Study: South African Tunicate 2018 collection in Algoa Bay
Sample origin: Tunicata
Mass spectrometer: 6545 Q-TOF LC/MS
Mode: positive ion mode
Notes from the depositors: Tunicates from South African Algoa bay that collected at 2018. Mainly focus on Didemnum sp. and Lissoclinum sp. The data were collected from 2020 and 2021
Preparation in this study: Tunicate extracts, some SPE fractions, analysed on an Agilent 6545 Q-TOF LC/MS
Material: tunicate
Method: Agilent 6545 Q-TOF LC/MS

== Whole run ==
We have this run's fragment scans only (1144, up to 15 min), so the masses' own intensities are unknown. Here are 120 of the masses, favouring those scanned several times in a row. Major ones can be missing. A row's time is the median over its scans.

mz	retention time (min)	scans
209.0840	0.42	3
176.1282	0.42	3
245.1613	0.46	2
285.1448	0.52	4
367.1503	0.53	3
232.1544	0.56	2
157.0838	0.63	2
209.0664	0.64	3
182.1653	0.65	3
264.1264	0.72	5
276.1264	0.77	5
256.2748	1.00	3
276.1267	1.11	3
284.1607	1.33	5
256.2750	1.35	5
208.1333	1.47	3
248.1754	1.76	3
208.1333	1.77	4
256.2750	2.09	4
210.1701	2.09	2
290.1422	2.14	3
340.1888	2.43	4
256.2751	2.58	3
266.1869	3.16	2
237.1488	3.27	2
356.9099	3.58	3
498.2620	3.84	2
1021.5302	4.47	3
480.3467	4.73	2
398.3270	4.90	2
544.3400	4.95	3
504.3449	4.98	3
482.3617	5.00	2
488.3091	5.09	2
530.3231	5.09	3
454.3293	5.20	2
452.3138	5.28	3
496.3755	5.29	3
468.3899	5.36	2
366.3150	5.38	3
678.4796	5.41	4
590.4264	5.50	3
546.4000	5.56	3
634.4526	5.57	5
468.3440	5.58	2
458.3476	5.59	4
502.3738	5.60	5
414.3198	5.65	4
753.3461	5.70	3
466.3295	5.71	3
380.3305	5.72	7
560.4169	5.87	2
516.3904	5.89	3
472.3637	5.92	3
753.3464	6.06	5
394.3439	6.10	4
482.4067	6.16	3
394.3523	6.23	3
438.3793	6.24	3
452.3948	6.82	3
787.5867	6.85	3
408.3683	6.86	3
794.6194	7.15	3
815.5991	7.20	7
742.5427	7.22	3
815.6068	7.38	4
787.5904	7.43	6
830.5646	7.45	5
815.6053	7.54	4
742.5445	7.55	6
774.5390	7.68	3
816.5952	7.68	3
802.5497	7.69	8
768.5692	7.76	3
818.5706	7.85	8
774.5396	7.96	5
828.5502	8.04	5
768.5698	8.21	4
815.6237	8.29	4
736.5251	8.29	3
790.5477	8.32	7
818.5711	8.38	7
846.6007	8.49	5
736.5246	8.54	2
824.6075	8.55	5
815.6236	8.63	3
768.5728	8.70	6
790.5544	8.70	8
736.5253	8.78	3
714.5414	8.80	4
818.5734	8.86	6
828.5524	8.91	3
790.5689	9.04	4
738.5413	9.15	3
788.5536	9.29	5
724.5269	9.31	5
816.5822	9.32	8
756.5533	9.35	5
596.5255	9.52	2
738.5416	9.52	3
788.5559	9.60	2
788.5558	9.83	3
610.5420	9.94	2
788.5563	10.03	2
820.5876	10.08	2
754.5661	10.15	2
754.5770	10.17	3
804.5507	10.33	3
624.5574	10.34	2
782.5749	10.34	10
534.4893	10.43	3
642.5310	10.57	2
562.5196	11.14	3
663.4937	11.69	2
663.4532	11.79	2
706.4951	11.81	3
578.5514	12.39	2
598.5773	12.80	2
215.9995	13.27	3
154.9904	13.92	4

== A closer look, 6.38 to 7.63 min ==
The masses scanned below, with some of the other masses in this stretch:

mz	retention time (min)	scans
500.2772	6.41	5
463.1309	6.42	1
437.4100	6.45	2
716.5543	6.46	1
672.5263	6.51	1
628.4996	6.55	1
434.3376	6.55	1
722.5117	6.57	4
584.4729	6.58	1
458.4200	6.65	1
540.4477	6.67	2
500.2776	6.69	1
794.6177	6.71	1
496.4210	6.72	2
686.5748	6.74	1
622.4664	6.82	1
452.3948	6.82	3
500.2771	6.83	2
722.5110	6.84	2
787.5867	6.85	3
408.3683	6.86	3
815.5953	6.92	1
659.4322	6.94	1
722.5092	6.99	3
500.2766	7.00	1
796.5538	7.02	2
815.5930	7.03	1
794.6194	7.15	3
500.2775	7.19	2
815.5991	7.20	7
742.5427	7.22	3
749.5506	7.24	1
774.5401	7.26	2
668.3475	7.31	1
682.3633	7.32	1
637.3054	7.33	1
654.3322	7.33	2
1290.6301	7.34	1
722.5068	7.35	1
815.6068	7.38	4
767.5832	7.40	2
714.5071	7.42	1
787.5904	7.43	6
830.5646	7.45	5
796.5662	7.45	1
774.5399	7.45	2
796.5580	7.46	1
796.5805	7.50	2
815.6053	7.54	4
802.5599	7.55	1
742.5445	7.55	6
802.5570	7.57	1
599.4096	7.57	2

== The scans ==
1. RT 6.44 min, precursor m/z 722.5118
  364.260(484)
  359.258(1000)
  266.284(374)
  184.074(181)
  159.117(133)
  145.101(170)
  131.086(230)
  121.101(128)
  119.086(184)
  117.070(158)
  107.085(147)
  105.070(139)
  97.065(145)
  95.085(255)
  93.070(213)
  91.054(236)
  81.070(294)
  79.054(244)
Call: [M+H]+ of C41H72NO7P. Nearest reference: PE O-36:6; the fit is partial. Sum composition; the individual chains are not resolved.
Peak assignments: 91.054 C7H7+; 93.070 C7H9+; 95.085 C7H11+; 97.065 C6H9O+; 105.070 C8H9+; 107.085 C8H11+; 117.070 C9H9+; 119.086 C9H11+; 121.101 C9H13+; 131.086 C10H11+; 145.101 C11H13+; 159.117 C12H15+; 184.074 C5H15NO4P+; 266.284 C18H36N+; 359.258 C23H35O3+; 364.260 C18H39NO4P+

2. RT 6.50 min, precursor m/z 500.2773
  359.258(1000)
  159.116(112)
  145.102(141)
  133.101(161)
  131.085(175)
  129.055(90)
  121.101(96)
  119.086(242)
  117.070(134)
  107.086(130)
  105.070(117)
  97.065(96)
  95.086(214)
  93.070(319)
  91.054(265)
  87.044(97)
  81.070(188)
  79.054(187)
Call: [M+H]+ of LPE 20:5, C25H42NO7P (rule-based lipid annotation). The chain is known only by its carbons and double bonds.
Peak assignments: 79.054 C6H7+; 81.070 C6H9+; 87.044 C4H7O2+; 91.054 C7H7+; 93.070 C7H9+; 95.086 C7H11+; 97.065 C6H9O+; 105.070 C8H9+; 107.086 C8H11+; 117.070 C9H9+; 119.086 C9H11+; 121.101 C9H13+; 129.055 C6H9O3+; 131.085 C10H11+; 133.101 C10H13+; 145.102 C11H13+; 159.116 C12H15+; 359.258 C23H35O3+

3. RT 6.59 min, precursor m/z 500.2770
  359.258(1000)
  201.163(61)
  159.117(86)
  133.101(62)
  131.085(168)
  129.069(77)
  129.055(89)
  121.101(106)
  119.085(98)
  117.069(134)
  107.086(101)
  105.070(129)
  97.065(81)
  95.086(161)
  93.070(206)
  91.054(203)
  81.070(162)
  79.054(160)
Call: Fragments are those of a lysophosphatidylethanolamine. Mass fits LPE 20:5, C25H42NO7P, as [M+H]+. Double-bond position and branching are not determined.
Peak assignments: 79.054 C6H7+; 81.070 C6H9+; 91.054 C7H7+; 93.070 C7H9+; 95.086 C7H11+; 97.065 C6H9O+; 105.070 C8H9+; 107.086 C8H11+; 117.069 C9H9+; 119.085 C9H11+; 121.101 C9H13+; 129.055 C6H9O3+; 129.069 C10H9+; 131.085 C10H11+; 133.101 C10H13+; 159.117 C12H15+; 201.163 C15H21+; 359.258 C23H35O3+

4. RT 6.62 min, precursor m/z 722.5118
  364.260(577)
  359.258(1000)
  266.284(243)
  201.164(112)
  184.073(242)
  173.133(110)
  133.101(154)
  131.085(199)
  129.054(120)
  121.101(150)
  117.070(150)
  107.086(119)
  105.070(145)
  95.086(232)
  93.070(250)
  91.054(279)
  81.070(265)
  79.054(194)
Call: PE O-36:6, C41H72NO7P, [M+H]+ (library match).
Peak assignments: 91.054 C7H7+; 93.070 C7H9+; 95.086 C7H11+; 105.070 C8H9+; 107.086 C8H11+; 117.070 C9H9+; 121.101 C9H13+; 129.054 C6H9O3+; 131.085 C10H11+; 133.101 C10H13+; 173.133 C13H17+; 184.073 C5H15NO4P+; 201.164 C15H21+; 266.284 C18H36N+; 359.258 C23H35O3+; 364.260 C18H39NO4P+

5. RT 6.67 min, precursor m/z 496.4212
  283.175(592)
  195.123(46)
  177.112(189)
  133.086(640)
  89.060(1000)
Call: Ion C26H58NO7+, likely [M+NH4]+ of C26H54O7; structure open. Confidence 0.92.
Peak assignments: 195.123 C8H19O5+; 283.175 C12H27O7+

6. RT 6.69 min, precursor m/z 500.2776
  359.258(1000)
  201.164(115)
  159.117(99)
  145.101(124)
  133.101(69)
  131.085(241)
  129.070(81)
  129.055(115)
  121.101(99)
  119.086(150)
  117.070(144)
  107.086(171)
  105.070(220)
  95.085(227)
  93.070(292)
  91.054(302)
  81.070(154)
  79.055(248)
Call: Lipid: LPE 20:5 (C25H42NO7P, [M+H]+). Double-bond position and branching are not determined.
Peak assignments: 79.055 C6H7+; 81.070 C6H9+; 91.054 C7H7+; 93.070 C7H9+; 95.085 C7H11+; 105.070 C8H9+; 107.086 C8H11+; 117.070 C9H9+; 119.086 C9H11+; 121.101 C9H13+; 129.055 C6H9O3+; 129.070 C10H9+; 131.085 C10H11+; 133.101 C10H13+; 145.101 C11H13+; 159.117 C12H15+; 201.164 C15H21+; 359.258 C23H35O3+

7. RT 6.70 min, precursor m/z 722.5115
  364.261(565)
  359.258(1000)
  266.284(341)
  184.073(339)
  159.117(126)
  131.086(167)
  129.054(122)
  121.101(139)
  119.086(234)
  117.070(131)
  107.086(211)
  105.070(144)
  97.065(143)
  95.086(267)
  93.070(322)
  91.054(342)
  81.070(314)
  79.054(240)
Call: Composition C41H73NO7P+; not identified further. Confidence 1.00.
Peak assignments: 79.054 C6H7+; 81.070 C6H9+; 91.054 C7H7+; 93.070 C7H9+; 95.086 C7H11+; 97.065 C6H9O+; 105.070 C8H9+; 107.086 C8H11+; 117.070 C9H9+; 119.086 C9H11+; 121.101 C9H13+; 129.054 C6H9O3+; 131.086 C10H11+; 159.117 C12H15+; 184.073 C5H15NO4P+; 266.284 C18H36N+; 359.258 C23H35O3+; 364.261 C18H39NO4P+

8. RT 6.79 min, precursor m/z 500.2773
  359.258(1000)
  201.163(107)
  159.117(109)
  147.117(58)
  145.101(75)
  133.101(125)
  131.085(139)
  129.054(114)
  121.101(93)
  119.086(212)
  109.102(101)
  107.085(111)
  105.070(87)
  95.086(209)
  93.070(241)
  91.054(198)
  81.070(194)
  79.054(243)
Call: lysophosphatidylethanolamine; LPE 20:5; C25H42NO7P; [M+H]+. Double-bond position and branching are not determined.
Peak assignments: 79.054 C6H7+; 81.070 C6H9+; 91.054 C7H7+; 93.070 C7H9+; 95.086 C7H11+; 105.070 C8H9+; 107.085 C8H11+; 109.102 C8H13+; 119.086 C9H11+; 121.101 C9H13+; 129.054 C6H9O3+; 131.085 C10H11+; 133.101 C10H13+; 145.101 C11H13+; 147.117 C11H15+; 159.117 C12H15+; 201.163 C15H21+; 359.258 C23H35O3+

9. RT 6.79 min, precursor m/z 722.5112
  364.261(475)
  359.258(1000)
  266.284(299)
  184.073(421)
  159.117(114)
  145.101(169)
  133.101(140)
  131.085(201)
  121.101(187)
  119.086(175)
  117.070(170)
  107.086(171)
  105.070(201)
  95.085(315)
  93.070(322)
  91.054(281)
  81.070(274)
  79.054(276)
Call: Composition C41H73NO7P+; not identified further. Confidence 1.00.
Peak assignments: 79.054 C6H7+; 81.070 C6H9+; 91.054 C7H7+; 93.070 C7H9+; 95.085 C7H11+; 105.070 C8H9+; 107.086 C8H11+; 117.070 C9H9+; 119.086 C9H11+; 121.101 C9H13+; 131.085 C10H11+; 133.101 C10H13+; 145.101 C11H13+; 159.117 C12H15+; 184.073 C5H15NO4P+; 266.284 C18H36N+; 359.258 C23H35O3+; 364.261 C18H39NO4P+

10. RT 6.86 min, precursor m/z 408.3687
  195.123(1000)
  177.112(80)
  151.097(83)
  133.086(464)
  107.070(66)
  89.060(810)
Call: Tentatively 2-[2-[2-(2-tetradecoxyethoxy)ethoxy]ethoxy]ethanol, CCCCCCCCCCCCCCOCCOCCOCCOCCO or a related isomer (C22H46O5, [M+NH4]+). Confidence 0.64.
Peak assignments: 107.070 C4H11O3+; 151.097 C6H15O4+; 195.123 C8H19O5+

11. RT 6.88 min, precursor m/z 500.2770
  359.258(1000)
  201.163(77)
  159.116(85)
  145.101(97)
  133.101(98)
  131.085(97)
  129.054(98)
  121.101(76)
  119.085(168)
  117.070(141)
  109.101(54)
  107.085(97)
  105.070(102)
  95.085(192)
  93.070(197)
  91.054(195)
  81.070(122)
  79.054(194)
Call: LPE 20:5, C25H42NO7P, [M+H]+; lysophosphatidylethanolamine by its class-specific fragments.
Peak assignments: 79.054 C6H7+; 81.070 C6H9+; 91.054 C7H7+; 93.070 C7H9+; 95.085 C7H11+; 105.070 C8H9+; 107.085 C8H11+; 109.101 C8H13+; 117.070 C9H9+; 119.085 C9H11+; 121.101 C9H13+; 129.054 C6H9O3+; 131.085 C10H11+; 133.101 C10H13+; 145.101 C11H13+; 159.116 C12H15+; 201.163 C15H21+; 359.258 C23H35O3+

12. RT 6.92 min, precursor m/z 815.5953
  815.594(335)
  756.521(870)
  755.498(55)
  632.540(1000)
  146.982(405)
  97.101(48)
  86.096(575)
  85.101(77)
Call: Mass differences fit C3H9N to 756.521. Fragments with one fitting formula: 86.096 C5H12N+, 85.101 C6H13+. No formula scored well. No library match.

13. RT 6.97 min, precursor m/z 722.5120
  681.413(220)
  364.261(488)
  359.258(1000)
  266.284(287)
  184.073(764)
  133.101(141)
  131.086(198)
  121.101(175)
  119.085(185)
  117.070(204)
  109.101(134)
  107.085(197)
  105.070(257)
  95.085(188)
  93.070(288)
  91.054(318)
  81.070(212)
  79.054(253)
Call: Composition C41H73NO7P+; not identified further. Confidence 1.00.
Peak assignments: 79.054 C6H7+; 81.070 C6H9+; 91.054 C7H7+; 93.070 C7H9+; 95.085 C7H11+; 105.070 C8H9+; 107.085 C8H11+; 109.101 C8H13+; 117.070 C9H9+; 119.085 C9H11+; 121.101 C9H13+; 131.086 C10H11+; 133.101 C10H13+; 184.073 C5H15NO4P+; 266.284 C18H36N+; 359.258 C23H35O3+; 364.261 C18H39NO4P+

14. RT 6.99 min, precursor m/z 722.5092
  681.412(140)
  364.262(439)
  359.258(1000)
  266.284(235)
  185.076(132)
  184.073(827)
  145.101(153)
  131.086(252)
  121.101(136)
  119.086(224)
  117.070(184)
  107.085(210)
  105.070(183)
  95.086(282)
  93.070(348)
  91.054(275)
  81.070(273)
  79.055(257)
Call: Composition C41H73NO7P+; not identified further. Confidence 1.00.
Peak assignments: 79.055 C6H7+; 81.070 C6H9+; 91.054 C7H7+; 93.070 C7H9+; 95.086 C7H11+; 105.070 C8H9+; 107.085 C8H11+; 117.070 C9H9+; 119.086 C9H11+; 121.101 C9H13+; 131.086 C10H11+; 145.101 C11H13+; 184.073 C5H15NO4P+; 266.284 C18H36N+; 359.258 C23H35O3+

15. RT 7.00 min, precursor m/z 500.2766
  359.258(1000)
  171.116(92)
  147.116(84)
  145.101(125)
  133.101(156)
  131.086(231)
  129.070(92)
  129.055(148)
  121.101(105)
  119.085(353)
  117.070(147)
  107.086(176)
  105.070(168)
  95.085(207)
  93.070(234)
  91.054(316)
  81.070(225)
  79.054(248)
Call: Level 3: LPE 20:5 | C25H42NO7P | [M+H]+.
Peak assignments: 79.054 C6H7+; 81.070 C6H9+; 91.054 C7H7+; 93.070 C7H9+; 95.085 C7H11+; 105.070 C8H9+; 107.086 C8H11+; 117.070 C9H9+; 119.085 C9H11+; 121.101 C9H13+; 129.055 C6H9O3+; 129.070 C10H9+; 131.086 C10H11+; 133.101 C10H13+; 145.101 C11H13+; 147.116 C11H15+; 171.116 C13H15+; 359.258 C23H35O3+

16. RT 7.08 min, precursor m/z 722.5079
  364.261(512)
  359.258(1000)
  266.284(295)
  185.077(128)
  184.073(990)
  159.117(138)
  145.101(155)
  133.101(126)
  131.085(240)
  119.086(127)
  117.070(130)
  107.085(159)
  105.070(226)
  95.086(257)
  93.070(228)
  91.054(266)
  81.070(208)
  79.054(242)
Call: Composition C41H73NO7P+; not identified further. Confidence 1.00.
Peak assignments: 79.054 C6H7+; 81.070 C6H9+; 91.054 C7H7+; 93.070 C7H9+; 95.086 C7H11+; 105.070 C8H9+; 107.085 C8H11+; 117.070 C9H9+; 119.086 C9H11+; 131.085 C10H11+; 133.101 C10H13+; 145.101 C11H13+; 159.117 C12H15+; 184.073 C5H15NO4P+; 266.284 C18H36N+; 359.258 C23H35O3+

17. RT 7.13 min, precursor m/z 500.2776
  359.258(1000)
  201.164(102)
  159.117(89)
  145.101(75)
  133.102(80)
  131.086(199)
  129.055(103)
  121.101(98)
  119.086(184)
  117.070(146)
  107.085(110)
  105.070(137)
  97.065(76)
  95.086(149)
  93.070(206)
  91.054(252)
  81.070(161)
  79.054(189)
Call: Lipid: LPE 20:5 (C25H42NO7P, [M+H]+).
Peak assignments: 79.054 C6H7+; 81.070 C6H9+; 91.054 C7H7+; 93.070 C7H9+; 95.086 C7H11+; 97.065 C6H9O+; 105.070 C8H9+; 107.085 C8H11+; 117.070 C9H9+; 119.086 C9H11+; 121.101 C9H13+; 129.055 C6H9O3+; 131.086 C10H11+; 133.102 C10H13+; 145.101 C11H13+; 159.117 C12H15+; 201.164 C15H21+; 359.258 C23H35O3+

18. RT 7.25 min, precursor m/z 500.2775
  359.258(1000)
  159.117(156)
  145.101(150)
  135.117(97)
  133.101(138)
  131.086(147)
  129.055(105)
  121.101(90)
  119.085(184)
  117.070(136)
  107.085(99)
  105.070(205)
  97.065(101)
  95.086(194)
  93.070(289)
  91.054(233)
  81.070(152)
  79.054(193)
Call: lysophosphatidylethanolamine; LPE 20:5; C25H42NO7P; [M+H]+.
Peak assignments: 79.054 C6H7+; 81.070 C6H9+; 91.054 C7H7+; 93.070 C7H9+; 95.086 C7H11+; 97.065 C6H9O+; 105.070 C8H9+; 107.085 C8H11+; 117.070 C9H9+; 119.085 C9H11+; 121.101 C9H13+; 129.055 C6H9O3+; 131.086 C10H11+; 133.101 C10H13+; 135.117 C10H15+; 145.101 C11H13+; 159.117 C12H15+; 359.258 C23H35O3+

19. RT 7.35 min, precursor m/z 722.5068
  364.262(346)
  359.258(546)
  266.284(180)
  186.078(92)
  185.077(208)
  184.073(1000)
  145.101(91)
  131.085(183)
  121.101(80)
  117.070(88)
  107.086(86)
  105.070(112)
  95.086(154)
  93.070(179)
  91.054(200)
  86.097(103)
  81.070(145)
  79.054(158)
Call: Fragments with one fitting formula: 145.101 C11H13+, 131.085 C10H11+, 121.101 C9H13+, 117.070 C9H9+, 107.086 C8H11+, 105.070 C8H9+, 95.086 C7H11+, 93.070 C7H9+, 91.054 C7H7+, 86.097 C5H12N+, 81.070 C6H9+, 79.054 C6H7+. Commonly read as 91.054 (benzyl or tropylium), though other structures fit. No formula scored well. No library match.

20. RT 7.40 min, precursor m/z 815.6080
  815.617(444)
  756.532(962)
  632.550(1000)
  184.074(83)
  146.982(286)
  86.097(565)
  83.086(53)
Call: Tentatively the lipid SM 41:5;O2 (C46H85N2O6P, [M+Na]+). Confidence 0.97.
Peak assignments: 83.086 C6H11+; 86.097 C5H12N+; 146.982 C2H5NaO4P+; 756.532 C43H76NNaO6P+ loss of C3H9N

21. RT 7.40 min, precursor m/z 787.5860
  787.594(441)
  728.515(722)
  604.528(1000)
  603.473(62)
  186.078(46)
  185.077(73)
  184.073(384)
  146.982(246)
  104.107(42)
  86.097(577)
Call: Mass differences fit C3H9N to 728.515. Fragments with one fitting formula: 86.097 C5H12N+. No formula scored well. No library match.

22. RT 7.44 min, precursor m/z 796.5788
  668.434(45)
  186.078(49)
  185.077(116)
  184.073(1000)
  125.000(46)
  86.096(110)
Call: Best ion formula, uncertain: C45H83NO8P+.
Peak assignments: 86.096 C5H12N+; 125.000 C2H6O4P+; 184.073 C5H15NO4P+

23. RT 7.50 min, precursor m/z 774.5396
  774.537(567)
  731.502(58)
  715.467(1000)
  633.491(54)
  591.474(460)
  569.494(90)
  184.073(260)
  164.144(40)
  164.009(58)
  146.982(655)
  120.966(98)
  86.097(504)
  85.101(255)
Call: Ion C43H78NNaO7P+, likely [M+Na]+ of C43H78NO7P; structure open. Confidence 0.83.
Peak assignments: 85.101 C6H13+; 86.097 C5H12N+; 146.982 C2H5NaO4P+; 164.009 C2H8NNaO4P+; 164.144 C11H18N+; 633.491 C42H65O4+; 715.467 C40H69NaO7P+ loss of C3H9N; 731.502 C41H73NaO7P+ loss of C2H5N; 774.537 C43H78NNaO7P+ (precursor)

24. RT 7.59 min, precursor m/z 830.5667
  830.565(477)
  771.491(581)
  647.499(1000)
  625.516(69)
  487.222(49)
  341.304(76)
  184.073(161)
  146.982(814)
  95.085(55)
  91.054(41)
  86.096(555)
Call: Ion C46H82NNaO8P+, likely [M+Na]+ of C46H82NO8P; structure open. Confidence 0.74.
Peak assignments: 86.096 C5H12N+; 91.054 C7H7+; 95.085 C7H11+; 146.982 C2H5NaO4P+; 341.304 C21H41O3+; 487.222 C25H37NaO6P+; 771.491 C43H73NaO8P+ loss of C3H9N; 830.565 C46H82NNaO8P+ (precursor)

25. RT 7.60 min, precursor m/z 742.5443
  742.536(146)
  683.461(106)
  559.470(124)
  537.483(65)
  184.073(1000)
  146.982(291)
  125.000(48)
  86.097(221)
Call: Ion C41H77NO8P+, likely [M+H]+ of C41H76NO8P; structure open. Confidence 0.75.
Peak assignments: 86.097 C5H12N+; 125.000 C2H6O4P+; 184.073 C5H15NO4P+; 559.470 C36H63O4+; 683.461 C38H68O8P+ loss of C3H9N; 742.536 C41H77NO8P+ (precursor)

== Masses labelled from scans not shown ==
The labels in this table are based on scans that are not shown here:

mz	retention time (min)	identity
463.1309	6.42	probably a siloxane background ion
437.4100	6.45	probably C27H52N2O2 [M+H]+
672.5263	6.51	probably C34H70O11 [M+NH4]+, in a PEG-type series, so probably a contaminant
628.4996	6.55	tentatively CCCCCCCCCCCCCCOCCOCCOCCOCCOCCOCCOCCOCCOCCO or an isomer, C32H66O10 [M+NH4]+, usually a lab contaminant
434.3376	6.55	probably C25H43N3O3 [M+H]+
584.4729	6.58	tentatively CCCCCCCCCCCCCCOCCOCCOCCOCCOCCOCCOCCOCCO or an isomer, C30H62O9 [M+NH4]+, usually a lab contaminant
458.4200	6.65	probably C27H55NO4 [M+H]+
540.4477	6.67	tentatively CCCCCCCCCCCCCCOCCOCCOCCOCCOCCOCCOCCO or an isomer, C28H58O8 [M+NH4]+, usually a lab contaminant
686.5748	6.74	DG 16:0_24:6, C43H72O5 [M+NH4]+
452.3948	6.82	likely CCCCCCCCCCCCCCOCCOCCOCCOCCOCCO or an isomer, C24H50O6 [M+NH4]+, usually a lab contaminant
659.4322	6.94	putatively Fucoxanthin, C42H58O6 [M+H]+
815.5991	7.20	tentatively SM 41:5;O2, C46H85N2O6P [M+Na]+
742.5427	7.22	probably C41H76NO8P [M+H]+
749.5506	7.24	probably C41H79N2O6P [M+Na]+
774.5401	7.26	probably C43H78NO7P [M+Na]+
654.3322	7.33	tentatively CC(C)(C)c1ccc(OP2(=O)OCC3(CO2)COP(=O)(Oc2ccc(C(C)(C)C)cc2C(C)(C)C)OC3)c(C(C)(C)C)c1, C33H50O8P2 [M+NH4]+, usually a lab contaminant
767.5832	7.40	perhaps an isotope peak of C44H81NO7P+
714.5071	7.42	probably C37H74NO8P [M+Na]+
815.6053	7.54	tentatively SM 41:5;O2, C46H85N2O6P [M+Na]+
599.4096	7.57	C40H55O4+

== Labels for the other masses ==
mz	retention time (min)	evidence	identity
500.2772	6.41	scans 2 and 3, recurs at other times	LPE 20:5, C25H42NO7P [M+H]+ (perhaps background, or a peak's tail)
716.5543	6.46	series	probably a PEG-type polymer or detergent, in a series 44.026 Da apart in neutral mass
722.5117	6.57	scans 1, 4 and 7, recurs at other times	putatively PE O-36:6, C41H72NO7P [M+H]+ (perhaps background, or a peak's tail)
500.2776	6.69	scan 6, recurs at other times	LPE 20:5, C25H42NO7P [M+H]+ (perhaps background, or a peak's tail)
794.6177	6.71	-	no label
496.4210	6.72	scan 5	probably C26H54O7 [M+NH4]+, in a PEG-type series, so probably a contaminant
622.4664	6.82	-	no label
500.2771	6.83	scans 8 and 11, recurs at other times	LPE 20:5, C25H42NO7P [M+H]+ (perhaps background, or a peak's tail)
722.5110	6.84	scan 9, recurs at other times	C41H73NO7P+ (perhaps background, or a peak's tail)
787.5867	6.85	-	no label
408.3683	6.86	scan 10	tentatively 2-[2-[2-(2-tetradecoxyethoxy)ethoxy]ethoxy]ethanol or an isomer, C22H46O5 [M+NH4]+, usually a lab contaminant
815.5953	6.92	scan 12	no label
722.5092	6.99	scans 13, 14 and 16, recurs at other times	C41H73NO7P+ (perhaps background, or a peak's tail)
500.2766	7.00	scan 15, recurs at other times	LPE 20:5, C25H42NO7P [M+H]+ (perhaps background, or a peak's tail)
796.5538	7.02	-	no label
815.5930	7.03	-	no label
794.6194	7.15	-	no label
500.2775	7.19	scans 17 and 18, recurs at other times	LPE 20:5, C25H42NO7P [M+H]+ (perhaps background, or a peak's tail)
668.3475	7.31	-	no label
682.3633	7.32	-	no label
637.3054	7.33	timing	probably [M+H]+ of the molecule that gives 654.3322 (C33H50O8P2), usually a lab contaminant
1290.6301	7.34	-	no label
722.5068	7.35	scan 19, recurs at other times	no label (perhaps background, or a peak's tail)
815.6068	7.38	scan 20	tentatively SM 41:5;O2, C46H85N2O6P [M+Na]+
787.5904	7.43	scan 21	no label
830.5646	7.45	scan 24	probably C46H82NO8P [M+Na]+
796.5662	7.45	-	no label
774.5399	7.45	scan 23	probably C43H78NO7P [M+Na]+
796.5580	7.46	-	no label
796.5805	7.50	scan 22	tentatively C45H83NO8P+
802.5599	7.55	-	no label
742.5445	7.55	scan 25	probably C41H76NO8P [M+H]+
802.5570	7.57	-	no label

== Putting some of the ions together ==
- At 7.33 min, 2 masses probably come from one molecule, tentatively CC(C)(C)c1ccc(OP2(=O)OCC3(CO2)COP(=O)(Oc2ccc(C(C)(C)C)cc2C(C)(C)C)OC3)c(C(C)(C)C)c1 (C33H50O8P2), usually a lab contaminant: 654.3322 [M+NH4]+ and 637.3054 [M+H]+.